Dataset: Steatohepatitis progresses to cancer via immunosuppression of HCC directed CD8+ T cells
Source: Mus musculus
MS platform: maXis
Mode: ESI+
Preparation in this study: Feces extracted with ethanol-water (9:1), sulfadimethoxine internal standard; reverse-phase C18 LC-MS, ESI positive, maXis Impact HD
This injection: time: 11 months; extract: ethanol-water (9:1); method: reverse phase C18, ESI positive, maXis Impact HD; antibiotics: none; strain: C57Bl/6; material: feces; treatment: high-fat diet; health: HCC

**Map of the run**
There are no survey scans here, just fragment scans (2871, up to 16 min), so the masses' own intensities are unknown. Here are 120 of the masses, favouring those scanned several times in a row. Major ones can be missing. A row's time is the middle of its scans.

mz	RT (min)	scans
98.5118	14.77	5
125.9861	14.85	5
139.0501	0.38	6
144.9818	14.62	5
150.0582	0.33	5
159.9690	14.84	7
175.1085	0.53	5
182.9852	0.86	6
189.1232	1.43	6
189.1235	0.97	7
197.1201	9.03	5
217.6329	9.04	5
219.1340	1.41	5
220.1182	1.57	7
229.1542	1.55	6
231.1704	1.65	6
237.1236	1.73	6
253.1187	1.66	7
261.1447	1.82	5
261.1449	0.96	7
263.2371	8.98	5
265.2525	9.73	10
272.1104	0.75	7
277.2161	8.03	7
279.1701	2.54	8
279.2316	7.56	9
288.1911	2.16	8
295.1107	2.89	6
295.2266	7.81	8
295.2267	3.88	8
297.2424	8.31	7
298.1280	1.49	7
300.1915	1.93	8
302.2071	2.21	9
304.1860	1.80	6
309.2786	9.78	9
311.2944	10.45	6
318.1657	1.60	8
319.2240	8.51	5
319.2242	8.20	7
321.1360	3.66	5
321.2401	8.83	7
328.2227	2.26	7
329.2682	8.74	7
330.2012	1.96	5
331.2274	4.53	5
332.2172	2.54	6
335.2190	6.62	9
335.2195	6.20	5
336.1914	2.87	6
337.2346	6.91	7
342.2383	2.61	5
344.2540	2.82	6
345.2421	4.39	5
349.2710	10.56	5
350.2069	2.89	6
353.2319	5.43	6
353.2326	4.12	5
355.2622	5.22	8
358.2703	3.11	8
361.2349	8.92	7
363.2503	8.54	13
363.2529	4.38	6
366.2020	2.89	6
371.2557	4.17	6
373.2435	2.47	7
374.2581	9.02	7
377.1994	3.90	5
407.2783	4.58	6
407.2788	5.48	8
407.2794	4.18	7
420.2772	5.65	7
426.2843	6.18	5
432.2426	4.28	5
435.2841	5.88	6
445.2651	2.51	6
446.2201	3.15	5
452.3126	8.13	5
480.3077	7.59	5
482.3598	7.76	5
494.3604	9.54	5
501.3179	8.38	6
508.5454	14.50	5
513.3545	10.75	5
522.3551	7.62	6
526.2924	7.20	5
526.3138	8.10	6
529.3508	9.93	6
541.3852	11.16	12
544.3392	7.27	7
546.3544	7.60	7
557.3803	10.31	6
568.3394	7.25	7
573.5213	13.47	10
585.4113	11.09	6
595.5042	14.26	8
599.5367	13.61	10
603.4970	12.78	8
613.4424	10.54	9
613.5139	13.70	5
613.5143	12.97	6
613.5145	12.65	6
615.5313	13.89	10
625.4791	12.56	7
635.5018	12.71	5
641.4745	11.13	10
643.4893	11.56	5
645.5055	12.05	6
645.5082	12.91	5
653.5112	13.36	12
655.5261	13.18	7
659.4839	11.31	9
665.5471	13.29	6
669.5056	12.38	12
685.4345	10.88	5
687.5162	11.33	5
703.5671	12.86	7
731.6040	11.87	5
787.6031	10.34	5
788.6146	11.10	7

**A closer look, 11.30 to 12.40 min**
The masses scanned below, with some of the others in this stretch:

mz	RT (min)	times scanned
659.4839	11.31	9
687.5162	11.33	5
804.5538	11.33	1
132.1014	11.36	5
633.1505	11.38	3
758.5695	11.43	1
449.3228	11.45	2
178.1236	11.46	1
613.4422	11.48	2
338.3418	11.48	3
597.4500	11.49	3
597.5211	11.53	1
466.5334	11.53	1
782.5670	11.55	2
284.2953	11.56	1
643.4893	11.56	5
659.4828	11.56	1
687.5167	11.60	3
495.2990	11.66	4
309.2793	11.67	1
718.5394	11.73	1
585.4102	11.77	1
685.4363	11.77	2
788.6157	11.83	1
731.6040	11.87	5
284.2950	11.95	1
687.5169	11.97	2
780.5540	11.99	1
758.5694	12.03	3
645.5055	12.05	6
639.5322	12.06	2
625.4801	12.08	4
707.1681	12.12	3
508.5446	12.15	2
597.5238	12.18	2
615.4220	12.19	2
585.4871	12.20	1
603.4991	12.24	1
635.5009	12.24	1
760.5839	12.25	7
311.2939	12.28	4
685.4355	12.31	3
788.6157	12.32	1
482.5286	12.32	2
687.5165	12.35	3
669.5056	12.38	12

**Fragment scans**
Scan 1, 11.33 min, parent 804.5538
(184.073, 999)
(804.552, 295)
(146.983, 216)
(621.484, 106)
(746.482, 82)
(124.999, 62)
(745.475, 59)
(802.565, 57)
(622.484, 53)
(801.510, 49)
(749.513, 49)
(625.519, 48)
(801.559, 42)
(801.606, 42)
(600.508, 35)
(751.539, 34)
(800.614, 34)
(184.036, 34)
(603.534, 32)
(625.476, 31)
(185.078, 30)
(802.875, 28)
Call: Probably PC 38:7, C46H78NO8P, as [M+H]+.
Peaks:
  m/z 124.999 C2H6O4P+
  m/z 146.983 C4H4O4P+
  m/z 184.073 C5H15NO4P+
  m/z 625.519 C41H69O4+
  m/z 745.475 C43H70O8P+ (C3H9N lost)
  m/z 804.552 precursor

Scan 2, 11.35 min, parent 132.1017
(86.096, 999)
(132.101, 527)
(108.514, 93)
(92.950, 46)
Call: [M+H]+ of C6H13NO2; a weak lead is Leucine, CC(C)CC(N)C(=O)O or something close to it. A better scan would help confirm this.
Peaks:
  m/z 86.096 C5H12N+ (CH2O2 lost)
  m/z 132.101 precursor

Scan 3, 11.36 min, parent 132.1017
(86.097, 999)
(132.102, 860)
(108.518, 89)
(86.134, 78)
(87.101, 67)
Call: C6H14NO2+; most likely C6H13NO2 as [M+H]+. No structure assigned.
Structure candidates for C6H13NO2 [M+H]+, most likely first:
  Leucine, CC(C)CC(N)C(=O)O 0.28
  Isoleucine, CCC(C)C(N)C(=O)O 0.08
  other 0.64
Peaks:
  m/z 86.097 C5H12N+ (CH2O2 lost)
  m/z 132.102 precursor

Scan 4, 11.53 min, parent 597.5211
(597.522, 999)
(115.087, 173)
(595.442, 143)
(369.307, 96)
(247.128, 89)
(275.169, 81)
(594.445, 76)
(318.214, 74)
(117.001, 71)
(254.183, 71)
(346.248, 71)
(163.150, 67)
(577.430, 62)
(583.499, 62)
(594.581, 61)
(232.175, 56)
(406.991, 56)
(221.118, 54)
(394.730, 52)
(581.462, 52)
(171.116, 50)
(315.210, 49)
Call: Tentative composition C35H69N2O5+. A better scan would help confirm this.

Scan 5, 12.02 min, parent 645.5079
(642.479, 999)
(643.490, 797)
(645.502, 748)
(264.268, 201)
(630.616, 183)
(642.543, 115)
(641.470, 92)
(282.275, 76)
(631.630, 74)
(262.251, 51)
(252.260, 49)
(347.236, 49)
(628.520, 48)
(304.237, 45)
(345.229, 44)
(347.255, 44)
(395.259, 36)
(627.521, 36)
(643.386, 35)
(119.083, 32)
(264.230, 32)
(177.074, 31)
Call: Tentative composition C38H70NaO6+. A better scan would help confirm this.

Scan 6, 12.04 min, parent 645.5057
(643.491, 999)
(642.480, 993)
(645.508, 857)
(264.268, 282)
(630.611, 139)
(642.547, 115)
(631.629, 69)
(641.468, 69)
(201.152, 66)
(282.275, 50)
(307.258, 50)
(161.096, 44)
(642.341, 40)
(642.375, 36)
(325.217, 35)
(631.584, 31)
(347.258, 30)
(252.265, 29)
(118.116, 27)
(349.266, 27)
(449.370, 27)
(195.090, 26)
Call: Tentative composition C38H70NaO6+. A better scan would help confirm this.

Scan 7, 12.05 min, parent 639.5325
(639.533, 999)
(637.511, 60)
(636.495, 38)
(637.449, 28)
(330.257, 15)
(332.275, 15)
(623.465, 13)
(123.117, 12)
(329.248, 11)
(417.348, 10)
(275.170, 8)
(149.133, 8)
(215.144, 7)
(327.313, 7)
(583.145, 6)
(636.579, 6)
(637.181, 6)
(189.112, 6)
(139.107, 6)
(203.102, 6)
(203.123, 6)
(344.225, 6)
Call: Tentative composition C40H72NaO4+. Another ion of the same compound would help confirm this.

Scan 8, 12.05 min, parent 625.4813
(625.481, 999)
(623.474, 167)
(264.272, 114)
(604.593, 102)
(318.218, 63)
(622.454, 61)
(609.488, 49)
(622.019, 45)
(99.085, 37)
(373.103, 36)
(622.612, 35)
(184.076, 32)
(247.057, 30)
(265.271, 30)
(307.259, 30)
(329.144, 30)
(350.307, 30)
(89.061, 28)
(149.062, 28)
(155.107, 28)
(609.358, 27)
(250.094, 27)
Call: Tentative composition C40H65O5+. A better scan would help confirm this.

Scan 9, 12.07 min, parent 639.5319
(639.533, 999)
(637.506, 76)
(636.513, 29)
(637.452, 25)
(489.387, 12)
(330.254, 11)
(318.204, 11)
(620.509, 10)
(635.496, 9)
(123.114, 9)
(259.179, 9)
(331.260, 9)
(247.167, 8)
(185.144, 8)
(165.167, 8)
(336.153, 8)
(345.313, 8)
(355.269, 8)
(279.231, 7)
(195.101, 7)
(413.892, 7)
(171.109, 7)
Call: Tentative composition C40H72NaO4+. Another ion of the same compound would help confirm this.

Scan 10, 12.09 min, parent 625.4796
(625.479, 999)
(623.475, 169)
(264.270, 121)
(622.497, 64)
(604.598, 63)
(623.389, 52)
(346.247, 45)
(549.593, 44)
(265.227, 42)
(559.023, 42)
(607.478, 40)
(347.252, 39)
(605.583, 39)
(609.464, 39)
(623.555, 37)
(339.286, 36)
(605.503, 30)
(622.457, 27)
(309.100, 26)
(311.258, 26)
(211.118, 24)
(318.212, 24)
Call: Tentative composition C40H65O5+. A better scan would help confirm this.

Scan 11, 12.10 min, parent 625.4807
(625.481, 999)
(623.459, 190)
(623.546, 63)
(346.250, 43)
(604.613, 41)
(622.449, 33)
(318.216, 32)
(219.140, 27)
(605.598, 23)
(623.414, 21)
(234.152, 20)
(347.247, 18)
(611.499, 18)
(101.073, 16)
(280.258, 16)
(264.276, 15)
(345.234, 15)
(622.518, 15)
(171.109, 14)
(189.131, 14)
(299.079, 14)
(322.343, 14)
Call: Composition C38H66NaO5+; not identified further. Another ion of the same compound would help confirm this.

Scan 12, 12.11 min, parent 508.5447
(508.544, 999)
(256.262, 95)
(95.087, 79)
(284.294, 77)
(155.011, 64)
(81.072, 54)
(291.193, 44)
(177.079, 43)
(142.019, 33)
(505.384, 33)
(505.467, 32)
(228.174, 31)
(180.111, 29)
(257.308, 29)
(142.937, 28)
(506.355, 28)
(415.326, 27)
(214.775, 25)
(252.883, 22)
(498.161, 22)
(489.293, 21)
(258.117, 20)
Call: Tentative composition C34H70NO+.

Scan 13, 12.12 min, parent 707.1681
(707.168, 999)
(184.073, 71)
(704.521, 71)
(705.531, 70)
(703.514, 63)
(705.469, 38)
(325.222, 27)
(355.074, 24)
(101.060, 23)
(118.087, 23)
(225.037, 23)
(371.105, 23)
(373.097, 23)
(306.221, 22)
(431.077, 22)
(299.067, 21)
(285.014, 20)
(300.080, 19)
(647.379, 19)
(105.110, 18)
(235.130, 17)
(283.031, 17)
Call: By mass alone: 118.087 C5H12NO2+, 101.060 C5H9O2+.

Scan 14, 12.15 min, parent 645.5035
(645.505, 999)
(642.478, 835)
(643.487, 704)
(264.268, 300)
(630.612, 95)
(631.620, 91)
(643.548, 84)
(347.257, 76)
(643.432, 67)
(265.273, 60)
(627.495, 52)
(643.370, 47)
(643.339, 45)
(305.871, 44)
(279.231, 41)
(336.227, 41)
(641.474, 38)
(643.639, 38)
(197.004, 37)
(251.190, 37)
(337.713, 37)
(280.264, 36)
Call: Tentative composition C38H70NaO6+. A better scan would help confirm this.

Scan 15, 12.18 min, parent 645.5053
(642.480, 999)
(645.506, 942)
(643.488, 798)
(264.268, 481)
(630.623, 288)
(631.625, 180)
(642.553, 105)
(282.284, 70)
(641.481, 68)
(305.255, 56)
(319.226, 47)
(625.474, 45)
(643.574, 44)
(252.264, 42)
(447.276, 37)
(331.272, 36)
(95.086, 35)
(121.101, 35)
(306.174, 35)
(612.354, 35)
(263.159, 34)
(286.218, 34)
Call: Tentative composition C40H69O6+. A better scan would help confirm this.

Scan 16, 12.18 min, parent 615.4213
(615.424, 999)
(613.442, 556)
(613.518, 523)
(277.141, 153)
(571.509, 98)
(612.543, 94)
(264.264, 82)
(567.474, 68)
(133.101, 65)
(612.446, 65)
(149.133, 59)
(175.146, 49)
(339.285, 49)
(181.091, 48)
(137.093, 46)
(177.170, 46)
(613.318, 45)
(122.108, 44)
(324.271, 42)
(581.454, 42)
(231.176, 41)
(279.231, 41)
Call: By mass alone: 149.133 C11H17+, 133.101 C10H13+.

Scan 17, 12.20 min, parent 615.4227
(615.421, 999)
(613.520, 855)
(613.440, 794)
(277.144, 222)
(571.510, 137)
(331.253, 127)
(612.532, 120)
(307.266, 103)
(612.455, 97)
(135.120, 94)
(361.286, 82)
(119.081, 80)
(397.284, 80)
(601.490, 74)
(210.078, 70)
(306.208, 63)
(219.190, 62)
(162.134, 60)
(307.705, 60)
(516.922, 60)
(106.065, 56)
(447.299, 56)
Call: By mass alone: 119.081 C4H11N2O2+, 106.065 C7H8N+.

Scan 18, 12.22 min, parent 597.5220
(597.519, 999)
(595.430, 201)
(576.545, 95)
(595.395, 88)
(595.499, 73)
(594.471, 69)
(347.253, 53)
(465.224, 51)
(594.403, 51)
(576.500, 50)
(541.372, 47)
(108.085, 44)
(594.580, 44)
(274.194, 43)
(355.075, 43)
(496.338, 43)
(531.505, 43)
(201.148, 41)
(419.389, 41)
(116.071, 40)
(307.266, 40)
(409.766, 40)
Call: Tentative composition C38H70NaO3+. Another ion of the same compound would help confirm this.

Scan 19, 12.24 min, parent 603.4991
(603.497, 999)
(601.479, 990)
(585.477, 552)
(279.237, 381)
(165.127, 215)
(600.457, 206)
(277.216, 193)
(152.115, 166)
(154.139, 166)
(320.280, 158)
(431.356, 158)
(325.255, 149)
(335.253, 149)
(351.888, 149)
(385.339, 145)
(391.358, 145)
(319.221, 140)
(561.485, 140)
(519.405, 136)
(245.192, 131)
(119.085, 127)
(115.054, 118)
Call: Tentative composition C38H67O5+.

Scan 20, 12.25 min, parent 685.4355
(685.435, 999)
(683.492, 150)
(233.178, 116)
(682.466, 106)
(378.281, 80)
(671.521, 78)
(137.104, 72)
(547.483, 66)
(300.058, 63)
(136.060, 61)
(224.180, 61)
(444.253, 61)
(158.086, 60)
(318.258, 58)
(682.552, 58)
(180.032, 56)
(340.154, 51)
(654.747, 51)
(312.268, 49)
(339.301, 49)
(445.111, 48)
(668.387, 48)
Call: Composition C42H63NaO4P+; not identified further. Another ion of the same compound would help confirm this.

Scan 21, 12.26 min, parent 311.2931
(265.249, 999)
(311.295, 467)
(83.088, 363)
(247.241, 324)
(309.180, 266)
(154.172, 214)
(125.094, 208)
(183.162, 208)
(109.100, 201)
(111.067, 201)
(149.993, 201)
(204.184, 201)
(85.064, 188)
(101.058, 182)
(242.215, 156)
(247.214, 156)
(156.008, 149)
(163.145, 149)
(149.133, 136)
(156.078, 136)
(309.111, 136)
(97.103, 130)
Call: Composition C20H39O2+; not identified further. A better scan would help confirm this. Some main peaks are unassigned, so the spectrum may be mixed.

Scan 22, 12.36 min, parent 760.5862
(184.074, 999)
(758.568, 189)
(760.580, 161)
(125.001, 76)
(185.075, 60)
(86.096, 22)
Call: Level 3: PC 34:1 | C42H82NO8P | [M+H]+.
Peaks:
  m/z 184.074 C5H15NO4P+
  m/z 760.580 precursor

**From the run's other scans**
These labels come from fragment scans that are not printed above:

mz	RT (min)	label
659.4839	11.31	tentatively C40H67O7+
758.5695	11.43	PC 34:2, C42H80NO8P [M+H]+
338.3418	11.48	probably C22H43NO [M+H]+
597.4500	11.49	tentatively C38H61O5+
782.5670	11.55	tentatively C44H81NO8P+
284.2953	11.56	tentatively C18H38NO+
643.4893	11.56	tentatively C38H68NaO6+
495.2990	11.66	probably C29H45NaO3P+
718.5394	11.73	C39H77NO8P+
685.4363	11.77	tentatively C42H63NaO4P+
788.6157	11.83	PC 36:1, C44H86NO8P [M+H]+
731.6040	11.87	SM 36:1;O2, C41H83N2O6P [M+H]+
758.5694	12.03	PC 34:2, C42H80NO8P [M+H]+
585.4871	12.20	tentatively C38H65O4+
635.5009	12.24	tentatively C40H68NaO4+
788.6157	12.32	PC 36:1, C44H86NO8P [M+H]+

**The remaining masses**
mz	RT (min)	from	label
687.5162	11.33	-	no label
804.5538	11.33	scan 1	likely PC 38:7, C46H78NO8P [M+H]+
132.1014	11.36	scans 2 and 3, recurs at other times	tentatively Leucine or an isomer, C6H13NO2 [M+H]+ (perhaps background, or a peak's tail)
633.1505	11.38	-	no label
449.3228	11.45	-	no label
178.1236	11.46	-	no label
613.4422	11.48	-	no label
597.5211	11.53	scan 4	tentatively C35H69N2O5+
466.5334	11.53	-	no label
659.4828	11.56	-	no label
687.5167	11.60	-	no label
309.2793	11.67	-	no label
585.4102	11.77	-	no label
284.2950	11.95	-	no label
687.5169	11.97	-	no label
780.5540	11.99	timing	probably [M+Na]+ of the molecule that gives 758.5694 (PC 34:2)
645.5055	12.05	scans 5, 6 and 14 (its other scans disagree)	tentatively C38H70NaO6+
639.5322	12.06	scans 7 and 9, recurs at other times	tentatively C40H72NaO4+ (perhaps background, or a peak's tail)
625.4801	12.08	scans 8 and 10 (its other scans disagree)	tentatively C40H65O5+
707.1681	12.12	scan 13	no label
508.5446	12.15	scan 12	tentatively C34H70NO+
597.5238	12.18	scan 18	tentatively C38H70NaO3+
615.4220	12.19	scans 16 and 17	no label
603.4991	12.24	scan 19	tentatively C38H67O5+
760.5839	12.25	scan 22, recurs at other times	PC 34:1, C42H82NO8P [M+H]+ (perhaps background, or a peak's tail)
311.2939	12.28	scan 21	probably C20H39O2+ (the spectrum may be mixed)
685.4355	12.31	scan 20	probably C42H63NaO4P+
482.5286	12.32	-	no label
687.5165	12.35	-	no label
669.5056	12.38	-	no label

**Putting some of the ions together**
- At 12.03 min, 2 masses probably come from one molecule, PC 34:2 (C42H80NO8P): 758.5694 [M+H]+ and 780.5540 [M+Na]+.